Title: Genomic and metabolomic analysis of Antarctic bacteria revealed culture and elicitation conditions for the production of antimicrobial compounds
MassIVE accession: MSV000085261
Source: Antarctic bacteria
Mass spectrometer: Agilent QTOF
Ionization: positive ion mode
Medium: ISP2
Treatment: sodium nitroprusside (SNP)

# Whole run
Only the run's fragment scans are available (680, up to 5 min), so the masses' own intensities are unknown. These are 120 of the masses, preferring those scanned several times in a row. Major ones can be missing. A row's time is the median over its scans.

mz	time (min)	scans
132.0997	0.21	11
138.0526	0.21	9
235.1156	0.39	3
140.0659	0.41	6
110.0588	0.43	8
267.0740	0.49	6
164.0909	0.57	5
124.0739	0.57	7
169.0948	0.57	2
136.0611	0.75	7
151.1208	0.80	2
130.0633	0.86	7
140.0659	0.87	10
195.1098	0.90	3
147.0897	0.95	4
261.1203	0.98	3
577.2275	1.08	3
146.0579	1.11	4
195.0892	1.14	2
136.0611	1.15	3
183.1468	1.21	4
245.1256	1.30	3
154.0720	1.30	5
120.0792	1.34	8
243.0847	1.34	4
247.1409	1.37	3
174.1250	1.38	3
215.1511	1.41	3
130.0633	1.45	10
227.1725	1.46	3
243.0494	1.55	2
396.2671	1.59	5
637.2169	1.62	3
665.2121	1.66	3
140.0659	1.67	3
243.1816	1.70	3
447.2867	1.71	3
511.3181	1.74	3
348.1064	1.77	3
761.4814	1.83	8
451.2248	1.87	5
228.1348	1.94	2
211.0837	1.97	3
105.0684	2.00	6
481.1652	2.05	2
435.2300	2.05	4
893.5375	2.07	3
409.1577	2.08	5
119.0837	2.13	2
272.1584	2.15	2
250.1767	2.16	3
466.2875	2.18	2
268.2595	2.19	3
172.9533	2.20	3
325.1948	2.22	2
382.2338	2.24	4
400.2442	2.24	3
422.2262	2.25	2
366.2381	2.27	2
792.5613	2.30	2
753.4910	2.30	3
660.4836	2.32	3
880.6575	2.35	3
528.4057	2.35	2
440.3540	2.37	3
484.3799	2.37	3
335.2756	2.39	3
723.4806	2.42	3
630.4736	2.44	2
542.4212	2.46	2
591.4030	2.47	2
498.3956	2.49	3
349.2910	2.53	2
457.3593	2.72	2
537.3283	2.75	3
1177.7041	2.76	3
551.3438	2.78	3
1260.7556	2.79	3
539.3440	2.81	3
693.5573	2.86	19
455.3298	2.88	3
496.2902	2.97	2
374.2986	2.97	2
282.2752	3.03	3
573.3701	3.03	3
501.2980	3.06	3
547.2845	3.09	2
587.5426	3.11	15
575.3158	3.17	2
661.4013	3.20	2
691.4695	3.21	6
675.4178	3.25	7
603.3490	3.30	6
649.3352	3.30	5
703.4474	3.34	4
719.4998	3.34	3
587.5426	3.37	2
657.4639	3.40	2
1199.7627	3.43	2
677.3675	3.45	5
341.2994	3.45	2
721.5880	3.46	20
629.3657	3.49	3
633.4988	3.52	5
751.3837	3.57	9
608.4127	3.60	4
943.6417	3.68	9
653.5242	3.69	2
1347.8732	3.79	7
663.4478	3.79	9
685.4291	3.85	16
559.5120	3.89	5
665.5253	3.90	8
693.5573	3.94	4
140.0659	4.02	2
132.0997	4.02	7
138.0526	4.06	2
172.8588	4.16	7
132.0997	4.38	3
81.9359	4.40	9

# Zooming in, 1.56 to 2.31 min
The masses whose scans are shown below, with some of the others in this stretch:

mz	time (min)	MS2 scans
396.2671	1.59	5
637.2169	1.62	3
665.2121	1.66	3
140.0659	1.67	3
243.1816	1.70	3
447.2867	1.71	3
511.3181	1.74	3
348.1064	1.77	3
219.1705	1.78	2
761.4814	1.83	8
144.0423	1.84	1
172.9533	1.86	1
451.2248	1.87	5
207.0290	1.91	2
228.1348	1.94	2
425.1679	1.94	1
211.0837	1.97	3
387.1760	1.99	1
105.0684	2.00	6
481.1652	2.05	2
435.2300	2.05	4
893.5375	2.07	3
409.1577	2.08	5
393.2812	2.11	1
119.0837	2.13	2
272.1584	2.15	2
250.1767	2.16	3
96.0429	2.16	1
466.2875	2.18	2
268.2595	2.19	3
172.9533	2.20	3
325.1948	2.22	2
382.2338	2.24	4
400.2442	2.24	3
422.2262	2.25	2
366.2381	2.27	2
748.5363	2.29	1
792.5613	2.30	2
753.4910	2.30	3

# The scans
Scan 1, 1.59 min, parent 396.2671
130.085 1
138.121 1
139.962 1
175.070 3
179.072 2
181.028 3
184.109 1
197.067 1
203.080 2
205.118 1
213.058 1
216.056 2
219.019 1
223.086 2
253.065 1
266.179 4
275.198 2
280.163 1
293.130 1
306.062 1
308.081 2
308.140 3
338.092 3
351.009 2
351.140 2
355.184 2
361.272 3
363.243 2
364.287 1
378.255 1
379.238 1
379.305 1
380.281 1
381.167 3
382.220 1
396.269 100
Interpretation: Neutral losses: NH3 to 379.238, H2O to 378.255. No formula scored well. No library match.

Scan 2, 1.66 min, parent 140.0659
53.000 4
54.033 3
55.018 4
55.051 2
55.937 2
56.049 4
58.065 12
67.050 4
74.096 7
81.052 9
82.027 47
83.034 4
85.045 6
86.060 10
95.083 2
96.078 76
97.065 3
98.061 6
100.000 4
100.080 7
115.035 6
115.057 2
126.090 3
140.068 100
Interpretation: Low-mass fragments fit 56.049 C3H6N+. No formula scored well. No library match.

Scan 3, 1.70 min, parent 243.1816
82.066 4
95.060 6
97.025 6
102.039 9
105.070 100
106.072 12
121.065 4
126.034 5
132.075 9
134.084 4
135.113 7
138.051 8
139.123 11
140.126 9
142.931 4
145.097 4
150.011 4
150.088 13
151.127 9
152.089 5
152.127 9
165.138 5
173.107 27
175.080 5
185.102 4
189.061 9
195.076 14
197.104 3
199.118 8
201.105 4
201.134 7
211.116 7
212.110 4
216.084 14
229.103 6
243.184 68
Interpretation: Low-mass fragments fit 139.123 C8H15N2+, 105.070 C8H9+. No formula scored well. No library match.

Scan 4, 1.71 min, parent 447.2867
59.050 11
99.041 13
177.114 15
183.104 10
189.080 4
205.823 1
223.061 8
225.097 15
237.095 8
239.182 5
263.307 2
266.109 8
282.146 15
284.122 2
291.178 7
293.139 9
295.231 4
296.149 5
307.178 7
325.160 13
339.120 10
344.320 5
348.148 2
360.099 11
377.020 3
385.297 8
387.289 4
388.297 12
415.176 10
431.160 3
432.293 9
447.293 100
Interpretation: Best ion formula, uncertain: C21H44NaO8+. Another ion of the same compound would help confirm this.

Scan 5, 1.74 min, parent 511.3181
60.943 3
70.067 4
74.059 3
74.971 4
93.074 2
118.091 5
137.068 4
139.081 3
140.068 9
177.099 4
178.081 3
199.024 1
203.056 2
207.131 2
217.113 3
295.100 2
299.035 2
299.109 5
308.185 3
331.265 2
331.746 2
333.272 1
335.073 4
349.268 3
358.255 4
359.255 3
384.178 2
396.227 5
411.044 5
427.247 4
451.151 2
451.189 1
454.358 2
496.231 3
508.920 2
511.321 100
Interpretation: Neutral losses: C6H10O5 to 349.268. Low-mass fragments fit 74.059 C3H8NO+. No formula scored well. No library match.

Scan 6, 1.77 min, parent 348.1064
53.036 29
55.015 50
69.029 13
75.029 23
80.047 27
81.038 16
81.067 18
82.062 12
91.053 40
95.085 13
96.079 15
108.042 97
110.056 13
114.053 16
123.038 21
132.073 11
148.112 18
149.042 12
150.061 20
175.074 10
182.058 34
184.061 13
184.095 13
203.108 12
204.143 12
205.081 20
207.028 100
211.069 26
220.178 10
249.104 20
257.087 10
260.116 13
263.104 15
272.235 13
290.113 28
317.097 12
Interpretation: Low-mass fragments fit 148.112 C10H14N+. No formula scored well. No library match.

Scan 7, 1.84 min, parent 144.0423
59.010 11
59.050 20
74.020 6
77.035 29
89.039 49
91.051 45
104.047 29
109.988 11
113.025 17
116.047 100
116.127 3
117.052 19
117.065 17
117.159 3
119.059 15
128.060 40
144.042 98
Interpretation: Neutral losses: CO to 116.047. Low-mass fragments fit 89.039 C7H5+. No formula scored well. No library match.

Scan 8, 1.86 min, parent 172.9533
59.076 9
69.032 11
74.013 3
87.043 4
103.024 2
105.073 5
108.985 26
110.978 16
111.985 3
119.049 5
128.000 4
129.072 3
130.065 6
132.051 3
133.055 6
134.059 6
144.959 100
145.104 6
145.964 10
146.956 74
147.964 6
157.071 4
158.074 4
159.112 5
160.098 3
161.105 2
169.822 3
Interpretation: Likely inorganic or metal-containing ion. (p = 0.80)

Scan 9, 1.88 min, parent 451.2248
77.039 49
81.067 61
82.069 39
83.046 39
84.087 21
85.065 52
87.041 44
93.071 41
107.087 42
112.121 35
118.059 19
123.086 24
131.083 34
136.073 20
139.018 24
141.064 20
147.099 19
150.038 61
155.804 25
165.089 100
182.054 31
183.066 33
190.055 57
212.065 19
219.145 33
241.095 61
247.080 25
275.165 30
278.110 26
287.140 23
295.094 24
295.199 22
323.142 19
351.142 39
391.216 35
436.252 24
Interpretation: Best ion formula, uncertain: C22H36NaO8+. Another ion of the same compound would help confirm this. (p = 0.56).
Fragment ions:
- m/z 77.039 C6H5+
- m/z 83.046 C3H8NaO+
- m/z 85.065 C5H9O+
- m/z 93.071 C7H9+
- m/z 107.087 C8H11+
- m/z 183.066 C9H11O4+
- m/z 275.165 C17H23O3+
- m/z 323.142 C15H24NaO6+
- m/z 351.142 C16H24NaO7+

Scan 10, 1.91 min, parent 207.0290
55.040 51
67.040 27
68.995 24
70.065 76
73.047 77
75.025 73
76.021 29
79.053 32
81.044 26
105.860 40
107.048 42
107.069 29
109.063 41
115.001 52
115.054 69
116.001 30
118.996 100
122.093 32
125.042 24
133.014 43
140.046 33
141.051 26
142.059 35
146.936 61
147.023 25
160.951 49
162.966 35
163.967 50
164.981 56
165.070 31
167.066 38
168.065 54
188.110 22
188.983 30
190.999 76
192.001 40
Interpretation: Low-mass fragments fit 142.059 C5H8N3O2+, 115.001 C4H3O4+. No formula scored well. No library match.

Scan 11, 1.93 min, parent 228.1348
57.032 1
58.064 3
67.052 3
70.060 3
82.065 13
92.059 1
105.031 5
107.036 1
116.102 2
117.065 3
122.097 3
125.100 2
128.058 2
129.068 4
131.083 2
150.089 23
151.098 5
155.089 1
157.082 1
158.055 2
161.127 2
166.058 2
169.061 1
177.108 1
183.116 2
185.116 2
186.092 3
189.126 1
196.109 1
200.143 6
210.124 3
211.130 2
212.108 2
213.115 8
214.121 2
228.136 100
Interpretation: Neutral losses: H2O to 210.124, C6H6 to 150.089. Low-mass fragments fit 122.097 C8H12N+, 82.065 C5H8N+, 58.064 C3H8N+, 57.032 C3H5O+. No formula scored well. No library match.

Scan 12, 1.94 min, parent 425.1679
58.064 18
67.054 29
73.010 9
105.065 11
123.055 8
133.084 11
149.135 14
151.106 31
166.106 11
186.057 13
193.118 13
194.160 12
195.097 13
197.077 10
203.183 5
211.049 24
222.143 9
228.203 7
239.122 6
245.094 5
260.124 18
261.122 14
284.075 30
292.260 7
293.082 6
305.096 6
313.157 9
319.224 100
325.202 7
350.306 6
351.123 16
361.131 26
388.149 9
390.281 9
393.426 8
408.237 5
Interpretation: Low-mass fragments fit 151.106 C5H15N2O3+, 58.064 C3H8N+. No formula scored well. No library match.

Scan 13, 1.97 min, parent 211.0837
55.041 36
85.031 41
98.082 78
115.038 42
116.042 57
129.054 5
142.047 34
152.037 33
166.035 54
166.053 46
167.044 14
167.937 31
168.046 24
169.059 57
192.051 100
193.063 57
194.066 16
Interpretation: Best ion formula, uncertain: C13H11N2O+. A better scan would help confirm this. Much of the strong signal is not assigned to this ion.

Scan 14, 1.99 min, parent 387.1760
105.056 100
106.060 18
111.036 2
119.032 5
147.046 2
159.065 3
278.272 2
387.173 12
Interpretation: Best ion formula, uncertain: C22H27O6+. A better scan would help confirm this.

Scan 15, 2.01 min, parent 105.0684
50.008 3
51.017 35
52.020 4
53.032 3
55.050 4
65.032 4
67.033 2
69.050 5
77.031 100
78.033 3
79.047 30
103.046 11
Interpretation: Best ion formula, uncertain: C8H9+. A better scan would help confirm this. Much of the strong signal is not assigned to this ion.

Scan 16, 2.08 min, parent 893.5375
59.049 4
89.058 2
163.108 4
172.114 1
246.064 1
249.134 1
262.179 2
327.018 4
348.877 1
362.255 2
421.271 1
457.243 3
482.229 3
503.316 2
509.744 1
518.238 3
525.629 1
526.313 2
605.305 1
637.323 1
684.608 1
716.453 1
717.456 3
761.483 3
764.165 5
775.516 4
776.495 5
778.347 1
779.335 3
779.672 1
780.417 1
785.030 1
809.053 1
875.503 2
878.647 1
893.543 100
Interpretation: Low-mass fragments fit 89.058 C4H9O2+, 59.049 C3H7O+. Possible markers: 89.058 (polyethylene glycol unit). No formula scored well. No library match.

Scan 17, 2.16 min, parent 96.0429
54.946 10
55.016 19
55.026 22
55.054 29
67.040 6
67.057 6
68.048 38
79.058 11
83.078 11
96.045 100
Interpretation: Neutral losses: CO to 68.048. No formula scored well. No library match.

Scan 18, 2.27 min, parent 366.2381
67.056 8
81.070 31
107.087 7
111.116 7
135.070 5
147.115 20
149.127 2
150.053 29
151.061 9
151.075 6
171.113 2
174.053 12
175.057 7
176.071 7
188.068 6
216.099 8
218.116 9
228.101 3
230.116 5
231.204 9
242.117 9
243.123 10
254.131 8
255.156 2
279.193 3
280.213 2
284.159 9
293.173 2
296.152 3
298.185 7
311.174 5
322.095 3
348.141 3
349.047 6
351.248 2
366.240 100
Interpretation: Low-mass fragments fit 149.127 C6H17N2O2+, 111.116 C8H15+. No formula scored well. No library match.

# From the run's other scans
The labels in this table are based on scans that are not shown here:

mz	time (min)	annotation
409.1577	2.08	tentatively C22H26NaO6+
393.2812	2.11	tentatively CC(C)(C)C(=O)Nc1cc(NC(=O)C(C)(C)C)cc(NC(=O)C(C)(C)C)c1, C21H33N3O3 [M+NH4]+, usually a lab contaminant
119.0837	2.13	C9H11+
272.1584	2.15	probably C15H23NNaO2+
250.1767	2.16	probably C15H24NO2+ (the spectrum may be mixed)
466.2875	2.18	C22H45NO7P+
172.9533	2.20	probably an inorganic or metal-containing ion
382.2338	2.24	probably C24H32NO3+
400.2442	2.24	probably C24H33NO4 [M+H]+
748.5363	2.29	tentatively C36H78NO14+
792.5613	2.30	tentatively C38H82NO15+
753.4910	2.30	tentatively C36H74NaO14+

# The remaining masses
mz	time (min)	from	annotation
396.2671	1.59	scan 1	not assigned
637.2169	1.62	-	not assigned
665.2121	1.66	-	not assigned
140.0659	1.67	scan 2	not assigned
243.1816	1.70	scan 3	not assigned
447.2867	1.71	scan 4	tentatively C21H44NaO8+
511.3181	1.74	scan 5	not assigned
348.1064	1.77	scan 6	not assigned
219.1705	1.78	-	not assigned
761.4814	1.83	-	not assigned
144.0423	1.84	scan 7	not assigned
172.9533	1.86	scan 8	probably an inorganic or metal-containing ion
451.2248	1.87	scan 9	tentatively C22H36NaO8+
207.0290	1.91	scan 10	not assigned
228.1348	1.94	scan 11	not assigned
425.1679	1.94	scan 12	not assigned
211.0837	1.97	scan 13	tentatively C13H11N2O+ (the spectrum may be mixed)
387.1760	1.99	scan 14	tentatively C22H27O6+
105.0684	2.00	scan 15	tentatively C8H9+ (the spectrum may be mixed)
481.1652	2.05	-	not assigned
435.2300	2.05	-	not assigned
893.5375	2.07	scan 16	not assigned
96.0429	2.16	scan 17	not assigned
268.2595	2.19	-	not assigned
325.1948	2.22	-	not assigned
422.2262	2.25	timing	probably [M+Na]+ of the molecule that gives 400.2442 (C24H33NO4)
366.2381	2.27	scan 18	not assigned

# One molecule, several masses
- At 2.24 min, 2 masses probably come from one molecule, C24H33NO4: 400.2442 [M+H]+ and 422.2262 [M+Na]+.